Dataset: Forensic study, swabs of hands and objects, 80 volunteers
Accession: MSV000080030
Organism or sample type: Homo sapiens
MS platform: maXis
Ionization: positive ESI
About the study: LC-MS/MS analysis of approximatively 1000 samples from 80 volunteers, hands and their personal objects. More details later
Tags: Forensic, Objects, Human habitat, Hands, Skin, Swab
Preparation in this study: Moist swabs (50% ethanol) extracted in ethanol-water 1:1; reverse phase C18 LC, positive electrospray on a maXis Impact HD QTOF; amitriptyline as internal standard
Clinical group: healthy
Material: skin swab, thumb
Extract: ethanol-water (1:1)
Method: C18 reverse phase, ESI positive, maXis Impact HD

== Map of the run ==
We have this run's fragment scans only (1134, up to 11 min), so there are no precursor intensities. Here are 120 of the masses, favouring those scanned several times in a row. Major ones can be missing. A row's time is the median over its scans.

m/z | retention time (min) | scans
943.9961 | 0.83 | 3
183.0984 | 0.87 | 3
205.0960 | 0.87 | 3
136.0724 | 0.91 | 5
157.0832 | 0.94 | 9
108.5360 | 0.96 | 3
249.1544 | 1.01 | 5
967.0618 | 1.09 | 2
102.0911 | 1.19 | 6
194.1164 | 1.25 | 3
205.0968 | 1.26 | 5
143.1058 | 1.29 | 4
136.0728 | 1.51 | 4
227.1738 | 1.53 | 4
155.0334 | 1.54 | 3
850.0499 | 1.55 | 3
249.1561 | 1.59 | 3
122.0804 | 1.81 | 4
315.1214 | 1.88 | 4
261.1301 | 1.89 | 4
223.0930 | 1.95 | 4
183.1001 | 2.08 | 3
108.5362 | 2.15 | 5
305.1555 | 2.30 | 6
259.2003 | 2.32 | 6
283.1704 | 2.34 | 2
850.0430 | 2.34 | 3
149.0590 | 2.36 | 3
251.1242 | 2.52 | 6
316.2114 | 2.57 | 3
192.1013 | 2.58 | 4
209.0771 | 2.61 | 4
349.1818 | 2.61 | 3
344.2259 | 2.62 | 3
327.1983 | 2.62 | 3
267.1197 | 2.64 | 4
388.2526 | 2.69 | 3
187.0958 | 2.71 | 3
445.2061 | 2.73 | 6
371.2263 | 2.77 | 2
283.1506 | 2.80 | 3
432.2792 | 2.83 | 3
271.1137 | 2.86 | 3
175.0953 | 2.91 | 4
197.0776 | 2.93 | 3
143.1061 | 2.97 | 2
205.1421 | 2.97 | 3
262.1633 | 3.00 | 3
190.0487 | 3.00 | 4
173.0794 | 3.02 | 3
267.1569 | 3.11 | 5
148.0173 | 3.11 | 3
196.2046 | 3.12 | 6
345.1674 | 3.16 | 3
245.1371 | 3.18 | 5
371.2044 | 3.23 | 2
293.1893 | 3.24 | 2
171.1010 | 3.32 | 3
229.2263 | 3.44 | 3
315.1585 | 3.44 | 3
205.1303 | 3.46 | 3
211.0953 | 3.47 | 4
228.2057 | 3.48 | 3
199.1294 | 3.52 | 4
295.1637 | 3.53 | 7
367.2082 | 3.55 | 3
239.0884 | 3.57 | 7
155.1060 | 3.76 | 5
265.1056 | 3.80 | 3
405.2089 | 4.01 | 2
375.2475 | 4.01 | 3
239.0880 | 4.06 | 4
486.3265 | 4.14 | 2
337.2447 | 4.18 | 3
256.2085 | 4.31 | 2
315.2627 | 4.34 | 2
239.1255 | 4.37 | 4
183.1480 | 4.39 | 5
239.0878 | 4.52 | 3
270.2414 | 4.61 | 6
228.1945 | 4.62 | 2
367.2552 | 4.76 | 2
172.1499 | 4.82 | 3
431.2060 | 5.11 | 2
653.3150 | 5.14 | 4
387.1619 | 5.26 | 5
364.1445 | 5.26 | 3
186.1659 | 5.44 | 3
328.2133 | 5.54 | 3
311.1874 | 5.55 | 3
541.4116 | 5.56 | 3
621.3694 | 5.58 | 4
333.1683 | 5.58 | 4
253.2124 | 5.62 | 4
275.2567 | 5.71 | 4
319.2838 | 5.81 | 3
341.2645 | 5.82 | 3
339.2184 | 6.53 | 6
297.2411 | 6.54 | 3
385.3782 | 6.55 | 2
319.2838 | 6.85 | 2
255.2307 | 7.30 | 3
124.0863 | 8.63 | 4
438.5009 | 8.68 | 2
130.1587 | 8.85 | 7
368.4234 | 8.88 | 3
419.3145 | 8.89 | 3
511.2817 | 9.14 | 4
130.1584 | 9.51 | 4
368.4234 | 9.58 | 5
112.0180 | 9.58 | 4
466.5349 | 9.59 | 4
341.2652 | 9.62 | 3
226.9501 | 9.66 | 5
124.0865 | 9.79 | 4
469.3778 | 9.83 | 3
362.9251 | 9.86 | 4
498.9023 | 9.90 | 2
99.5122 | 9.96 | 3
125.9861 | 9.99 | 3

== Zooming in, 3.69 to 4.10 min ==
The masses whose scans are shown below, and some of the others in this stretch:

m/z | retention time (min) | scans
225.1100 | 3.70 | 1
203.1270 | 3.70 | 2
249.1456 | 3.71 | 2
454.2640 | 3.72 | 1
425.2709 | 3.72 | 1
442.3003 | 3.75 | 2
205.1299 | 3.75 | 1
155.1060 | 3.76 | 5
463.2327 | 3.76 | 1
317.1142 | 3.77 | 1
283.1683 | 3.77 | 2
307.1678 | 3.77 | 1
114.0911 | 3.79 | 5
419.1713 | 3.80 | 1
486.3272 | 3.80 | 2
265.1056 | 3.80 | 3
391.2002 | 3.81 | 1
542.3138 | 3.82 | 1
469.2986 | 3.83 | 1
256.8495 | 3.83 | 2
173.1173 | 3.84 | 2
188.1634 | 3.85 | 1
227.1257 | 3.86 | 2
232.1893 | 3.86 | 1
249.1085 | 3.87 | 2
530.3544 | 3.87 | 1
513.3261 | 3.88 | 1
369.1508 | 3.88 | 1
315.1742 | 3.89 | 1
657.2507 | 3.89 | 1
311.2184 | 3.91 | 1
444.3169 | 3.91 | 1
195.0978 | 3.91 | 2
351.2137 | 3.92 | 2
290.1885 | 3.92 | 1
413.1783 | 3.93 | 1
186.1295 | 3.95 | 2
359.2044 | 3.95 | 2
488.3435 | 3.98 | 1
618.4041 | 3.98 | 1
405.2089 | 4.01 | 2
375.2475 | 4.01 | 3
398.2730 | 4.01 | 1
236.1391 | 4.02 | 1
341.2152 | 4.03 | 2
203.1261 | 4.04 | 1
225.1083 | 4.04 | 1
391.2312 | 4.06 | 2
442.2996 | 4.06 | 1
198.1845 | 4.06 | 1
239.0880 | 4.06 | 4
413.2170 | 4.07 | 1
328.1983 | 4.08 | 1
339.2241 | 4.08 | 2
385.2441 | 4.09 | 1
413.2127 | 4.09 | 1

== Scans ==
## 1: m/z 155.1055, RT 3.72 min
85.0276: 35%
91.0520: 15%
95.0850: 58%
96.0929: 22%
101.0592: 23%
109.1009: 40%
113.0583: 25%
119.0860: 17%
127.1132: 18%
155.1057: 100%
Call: Ion C9H15O2+, likely [M+H]+ of C9H14O2; structure open.
Peak formulas, by exact mass: 155.1057 C9H15O2+ (precursor); 119.0860 C9H11+ (2 H2O lost); 113.0583 C6H9O2+ (C3H6 lost); 109.1009 C8H13+ (CH2O2 lost); 101.0592 C5H9O2+ (C4H6 lost); 95.0850 C7H11+ (C2H4O2 lost); 85.0276 C4H5O2+ (C5H10 lost)
Structure candidates for C9H14O2 [M+H]+, most likely first: 0.13 5-pent-1-enyloxolan-2-one, CCCC=CC1CCC(=O)O1; 0.04 5-(3-methylbut-1-enyl)oxolan-2-one, CC(C)C=CC1CCC(=O)O1; 0.83 other

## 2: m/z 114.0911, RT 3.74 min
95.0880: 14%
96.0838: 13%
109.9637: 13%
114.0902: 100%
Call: The ion is C6H12NO+.

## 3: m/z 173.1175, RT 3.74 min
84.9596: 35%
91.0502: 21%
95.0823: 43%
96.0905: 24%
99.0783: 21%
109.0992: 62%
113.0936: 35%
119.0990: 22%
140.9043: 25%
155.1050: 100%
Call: Tentative composition C9H17O3+. Some main peaks are unassigned, so the spectrum may be mixed.

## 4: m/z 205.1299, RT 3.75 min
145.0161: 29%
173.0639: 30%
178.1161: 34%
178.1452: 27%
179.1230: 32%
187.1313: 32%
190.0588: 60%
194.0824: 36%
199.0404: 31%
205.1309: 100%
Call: Tentative composition C10H18N2NaO+. This ion alone may not settle the call. Some main peaks are unassigned, so the spectrum may be mixed.

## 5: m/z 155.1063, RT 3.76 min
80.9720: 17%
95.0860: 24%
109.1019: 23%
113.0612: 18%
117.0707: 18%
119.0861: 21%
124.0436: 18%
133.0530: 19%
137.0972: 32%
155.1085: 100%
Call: Precursor loses 2 H2O to 119.0861, CH2O2 to 109.1019, C2H4O2 to 95.0860. Low-mass fragments fit 109.1019 C8H13+, 95.0860 C7H11+.

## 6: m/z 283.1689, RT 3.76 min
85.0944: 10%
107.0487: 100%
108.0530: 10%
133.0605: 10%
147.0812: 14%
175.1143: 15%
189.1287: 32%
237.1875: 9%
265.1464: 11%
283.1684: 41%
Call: Tentative composition C19H23O2+.
Peak formulas, by exact mass: 107.0487 C7H7O+ (C12H16O lost)

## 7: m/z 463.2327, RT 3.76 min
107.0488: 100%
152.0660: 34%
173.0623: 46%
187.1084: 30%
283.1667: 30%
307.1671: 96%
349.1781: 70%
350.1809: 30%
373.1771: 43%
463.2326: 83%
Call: Tentative composition C25H35O8+. A better scan would help confirm this. Some main peaks are unassigned, so the spectrum may be mixed.

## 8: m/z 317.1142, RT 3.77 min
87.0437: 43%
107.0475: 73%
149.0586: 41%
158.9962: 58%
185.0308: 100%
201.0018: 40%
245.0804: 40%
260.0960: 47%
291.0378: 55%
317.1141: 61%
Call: Low-mass fragments fit 87.0437 C4H7O2+.

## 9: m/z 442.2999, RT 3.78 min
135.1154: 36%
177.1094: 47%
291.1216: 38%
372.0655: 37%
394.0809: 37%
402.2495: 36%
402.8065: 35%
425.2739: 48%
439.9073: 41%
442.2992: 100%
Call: Tentative composition C20H44NO9+. This spectrum alone may not be enough to confirm it.

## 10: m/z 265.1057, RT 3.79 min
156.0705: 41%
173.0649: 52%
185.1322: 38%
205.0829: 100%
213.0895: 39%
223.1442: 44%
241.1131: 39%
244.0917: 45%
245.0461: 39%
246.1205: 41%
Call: The ion is C14H17O5+. A better scan would help confirm this. Some main peaks are unassigned, so the spectrum may be mixed.

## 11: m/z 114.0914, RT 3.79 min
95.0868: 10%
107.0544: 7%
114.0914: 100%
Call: The ion is C6H12NO+. A better scan would help confirm this.

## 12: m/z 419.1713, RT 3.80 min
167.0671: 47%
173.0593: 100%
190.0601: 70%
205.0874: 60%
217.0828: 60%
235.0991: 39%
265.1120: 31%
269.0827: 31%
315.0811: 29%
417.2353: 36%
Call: The ion is C22H27O8+. A better scan would help confirm this. Some main peaks are unassigned, so the spectrum may be mixed.

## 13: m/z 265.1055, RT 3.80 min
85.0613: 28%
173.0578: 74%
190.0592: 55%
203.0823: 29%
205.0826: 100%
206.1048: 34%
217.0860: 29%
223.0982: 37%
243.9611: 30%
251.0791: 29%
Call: The ion is C14H17O5+. A better scan would help confirm this. Some main peaks are unassigned, so the spectrum may be mixed.

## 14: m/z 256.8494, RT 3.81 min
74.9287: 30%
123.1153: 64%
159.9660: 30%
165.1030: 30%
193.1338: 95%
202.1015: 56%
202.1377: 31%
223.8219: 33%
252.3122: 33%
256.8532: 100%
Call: Unassigned.

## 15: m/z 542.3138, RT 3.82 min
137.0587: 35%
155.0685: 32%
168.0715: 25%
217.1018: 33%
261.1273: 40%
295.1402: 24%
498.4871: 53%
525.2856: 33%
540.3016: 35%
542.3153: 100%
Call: Tentative composition C24H48NO12+. A better scan would help confirm this. Some main peaks are unassigned, so the spectrum may be mixed.

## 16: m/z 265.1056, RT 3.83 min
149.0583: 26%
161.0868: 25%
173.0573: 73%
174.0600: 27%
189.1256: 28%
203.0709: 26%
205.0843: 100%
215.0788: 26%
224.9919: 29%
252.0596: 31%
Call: Tentative composition C14H17O5+.

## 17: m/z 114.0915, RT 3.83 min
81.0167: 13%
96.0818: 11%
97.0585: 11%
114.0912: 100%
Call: The ion is C6H12NO+. A better scan would help confirm this.

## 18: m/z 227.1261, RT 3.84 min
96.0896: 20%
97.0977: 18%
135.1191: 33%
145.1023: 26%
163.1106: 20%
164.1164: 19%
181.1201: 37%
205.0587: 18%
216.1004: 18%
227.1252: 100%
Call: Tentative composition C12H19O4+. Some main peaks are unassigned, so the spectrum may be mixed.

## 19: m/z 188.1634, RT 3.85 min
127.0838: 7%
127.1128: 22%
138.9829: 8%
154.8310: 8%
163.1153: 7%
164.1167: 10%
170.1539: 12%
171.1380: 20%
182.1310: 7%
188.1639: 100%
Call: The ion is C10H22NO2+.

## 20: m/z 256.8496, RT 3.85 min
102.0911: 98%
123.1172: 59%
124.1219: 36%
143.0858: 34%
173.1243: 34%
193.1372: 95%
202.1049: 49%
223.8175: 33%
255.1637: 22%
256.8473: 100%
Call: Not annotated.

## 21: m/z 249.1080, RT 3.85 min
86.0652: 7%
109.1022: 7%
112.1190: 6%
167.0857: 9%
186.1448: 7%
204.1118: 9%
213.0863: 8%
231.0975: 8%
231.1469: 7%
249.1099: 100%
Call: Tentative composition C12H18NaO4+. A better scan would help confirm this.

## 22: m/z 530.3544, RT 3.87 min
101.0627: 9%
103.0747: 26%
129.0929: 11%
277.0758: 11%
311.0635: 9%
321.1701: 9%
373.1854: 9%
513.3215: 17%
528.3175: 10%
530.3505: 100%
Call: No confident match or formula.

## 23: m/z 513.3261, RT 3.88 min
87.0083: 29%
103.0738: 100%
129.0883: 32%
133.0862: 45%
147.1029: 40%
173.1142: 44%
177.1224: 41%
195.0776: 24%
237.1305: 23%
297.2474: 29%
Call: Tentative composition C24H49O11+. A better scan would help confirm this. Some main peaks are unassigned, so the spectrum may be mixed.

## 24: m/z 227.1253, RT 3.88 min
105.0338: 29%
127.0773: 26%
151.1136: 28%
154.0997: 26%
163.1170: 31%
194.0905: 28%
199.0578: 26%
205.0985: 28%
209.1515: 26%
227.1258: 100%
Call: Tentative composition C12H19O4+. A better scan would help confirm this. Some main peaks are unassigned, so the spectrum may be mixed.

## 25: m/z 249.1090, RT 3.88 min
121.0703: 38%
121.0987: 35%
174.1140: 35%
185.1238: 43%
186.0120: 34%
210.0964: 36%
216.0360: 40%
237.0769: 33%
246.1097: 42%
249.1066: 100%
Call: No annotation.

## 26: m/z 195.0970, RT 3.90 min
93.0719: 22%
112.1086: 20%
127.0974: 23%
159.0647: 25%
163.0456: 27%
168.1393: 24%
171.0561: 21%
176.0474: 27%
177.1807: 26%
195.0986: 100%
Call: Tentative composition C9H16NaO3+. This ion alone may not settle the call. Some main peaks are unassigned, so the spectrum may be mixed.

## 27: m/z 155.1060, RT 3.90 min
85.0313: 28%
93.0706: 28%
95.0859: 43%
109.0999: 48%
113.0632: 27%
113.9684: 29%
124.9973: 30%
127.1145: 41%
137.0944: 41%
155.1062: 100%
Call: The ion is C9H15O2+.

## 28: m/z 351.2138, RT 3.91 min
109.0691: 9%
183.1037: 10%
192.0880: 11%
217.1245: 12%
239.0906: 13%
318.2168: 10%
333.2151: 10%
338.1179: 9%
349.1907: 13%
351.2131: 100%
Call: Tentative composition C18H32NaO5+. This ion alone may not settle the call.

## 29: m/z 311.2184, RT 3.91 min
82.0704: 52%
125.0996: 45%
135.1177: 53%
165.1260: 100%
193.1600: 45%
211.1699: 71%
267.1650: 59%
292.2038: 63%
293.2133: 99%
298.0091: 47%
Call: Tentative composition C18H31O4+. A better scan would help confirm this. Some main peaks are unassigned, so the spectrum may be mixed.

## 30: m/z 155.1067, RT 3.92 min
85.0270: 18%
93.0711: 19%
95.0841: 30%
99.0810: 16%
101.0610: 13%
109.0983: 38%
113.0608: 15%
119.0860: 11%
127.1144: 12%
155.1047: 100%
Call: The ion is C9H15O2+.

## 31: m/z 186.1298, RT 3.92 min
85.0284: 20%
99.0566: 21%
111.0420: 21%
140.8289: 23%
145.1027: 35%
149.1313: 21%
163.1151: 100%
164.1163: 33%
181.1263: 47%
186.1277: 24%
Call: Unknown.

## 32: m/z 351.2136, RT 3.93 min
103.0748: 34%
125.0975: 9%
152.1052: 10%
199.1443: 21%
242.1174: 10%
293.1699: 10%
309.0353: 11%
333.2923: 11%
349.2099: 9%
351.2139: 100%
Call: Tentative composition C18H32NaO5+. This ion alone may not settle the call.

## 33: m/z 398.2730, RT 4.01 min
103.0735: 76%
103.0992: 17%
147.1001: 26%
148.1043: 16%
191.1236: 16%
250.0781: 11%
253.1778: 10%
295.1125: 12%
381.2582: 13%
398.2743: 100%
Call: No annotation.

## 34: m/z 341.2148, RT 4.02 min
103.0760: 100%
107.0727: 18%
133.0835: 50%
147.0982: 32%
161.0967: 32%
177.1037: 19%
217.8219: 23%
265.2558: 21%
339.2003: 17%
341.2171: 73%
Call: The ion is C15H33O8+. A better scan would help confirm this. Some main peaks are unassigned, so the spectrum may be mixed.

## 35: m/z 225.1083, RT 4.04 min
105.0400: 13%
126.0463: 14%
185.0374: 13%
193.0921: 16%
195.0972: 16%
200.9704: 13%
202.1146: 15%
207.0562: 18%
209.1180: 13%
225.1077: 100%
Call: Tentative composition C10H18NaO4+. This ion alone may not settle the call. Some main peaks are unassigned, so the spectrum may be mixed.

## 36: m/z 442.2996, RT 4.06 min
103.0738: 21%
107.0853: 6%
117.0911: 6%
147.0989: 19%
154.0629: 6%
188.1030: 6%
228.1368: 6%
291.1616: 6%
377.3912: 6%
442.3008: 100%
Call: Low-mass fragments fit 117.0911 C6H13O2+, 107.0853 C8H11+.

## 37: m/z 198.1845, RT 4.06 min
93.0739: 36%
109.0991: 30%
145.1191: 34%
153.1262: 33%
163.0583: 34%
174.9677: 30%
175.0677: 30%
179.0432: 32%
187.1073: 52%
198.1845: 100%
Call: Tentative composition C12H24NO+. Some main peaks are unassigned, so the spectrum may be mixed.

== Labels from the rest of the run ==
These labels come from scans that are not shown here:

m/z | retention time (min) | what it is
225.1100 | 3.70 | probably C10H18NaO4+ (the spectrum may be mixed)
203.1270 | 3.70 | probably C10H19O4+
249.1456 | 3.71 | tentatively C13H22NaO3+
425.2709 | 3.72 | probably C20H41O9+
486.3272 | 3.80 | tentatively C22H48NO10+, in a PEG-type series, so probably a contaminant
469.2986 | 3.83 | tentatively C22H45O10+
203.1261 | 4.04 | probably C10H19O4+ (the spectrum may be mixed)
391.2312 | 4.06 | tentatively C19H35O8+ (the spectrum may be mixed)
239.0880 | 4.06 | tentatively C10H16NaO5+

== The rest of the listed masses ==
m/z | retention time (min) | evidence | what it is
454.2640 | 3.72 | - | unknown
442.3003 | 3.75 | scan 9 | tentatively C20H44NO9+, in a PEG-type series, so probably a contaminant
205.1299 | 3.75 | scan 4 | tentatively C10H18N2NaO+ (the spectrum may be mixed)
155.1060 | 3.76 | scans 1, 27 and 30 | probably C9H14O2 [M+H]+
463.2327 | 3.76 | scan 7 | tentatively C25H35O8+ (the spectrum may be mixed)
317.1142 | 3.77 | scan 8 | unknown
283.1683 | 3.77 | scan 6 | tentatively C19H23O2+
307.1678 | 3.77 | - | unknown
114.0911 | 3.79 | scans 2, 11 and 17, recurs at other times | probably C6H12NO+ (perhaps background, or a peak's tail)
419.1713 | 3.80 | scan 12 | probably C22H27O8+ (the spectrum may be mixed)
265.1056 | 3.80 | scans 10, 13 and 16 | probably C14H17O5+ (the spectrum may be mixed)
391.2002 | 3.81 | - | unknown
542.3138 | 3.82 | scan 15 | tentatively C24H48NO12+ (the spectrum may be mixed)
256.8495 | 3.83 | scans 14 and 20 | unknown
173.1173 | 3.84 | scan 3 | tentatively C9H17O3+ (the spectrum may be mixed)
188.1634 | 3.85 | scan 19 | probably C10H22NO2+
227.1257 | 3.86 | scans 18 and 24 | tentatively C12H19O4+ (the spectrum may be mixed)
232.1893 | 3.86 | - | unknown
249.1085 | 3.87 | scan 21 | tentatively C12H18NaO4+
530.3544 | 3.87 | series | likely a PEG-type polymer or detergent, one of a series with steps of C2H4O
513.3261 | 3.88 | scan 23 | tentatively C24H49O11+ (the spectrum may be mixed)
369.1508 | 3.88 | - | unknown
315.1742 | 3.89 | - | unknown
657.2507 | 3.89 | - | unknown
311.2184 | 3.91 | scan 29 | tentatively C18H31O4+ (the spectrum may be mixed)
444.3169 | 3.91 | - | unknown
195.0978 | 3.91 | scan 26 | tentatively C9H16NaO3+ (the spectrum may be mixed)
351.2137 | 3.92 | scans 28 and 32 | tentatively C18H32NaO5+
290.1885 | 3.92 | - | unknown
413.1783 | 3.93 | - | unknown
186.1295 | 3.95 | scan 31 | unknown
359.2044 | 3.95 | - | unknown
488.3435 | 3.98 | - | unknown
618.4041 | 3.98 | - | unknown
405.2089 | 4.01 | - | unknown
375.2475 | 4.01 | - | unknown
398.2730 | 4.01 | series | likely a PEG-type polymer or detergent, one of a series with steps of C2H4O
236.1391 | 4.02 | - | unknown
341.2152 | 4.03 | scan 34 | probably C15H33O8+ (the spectrum may be mixed)
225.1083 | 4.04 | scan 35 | tentatively C10H18NaO4+ (the spectrum may be mixed)
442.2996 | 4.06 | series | likely a PEG-type polymer or detergent, one of a series with steps of C2H4O
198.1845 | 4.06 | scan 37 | tentatively C12H24NO+ (the spectrum may be mixed)
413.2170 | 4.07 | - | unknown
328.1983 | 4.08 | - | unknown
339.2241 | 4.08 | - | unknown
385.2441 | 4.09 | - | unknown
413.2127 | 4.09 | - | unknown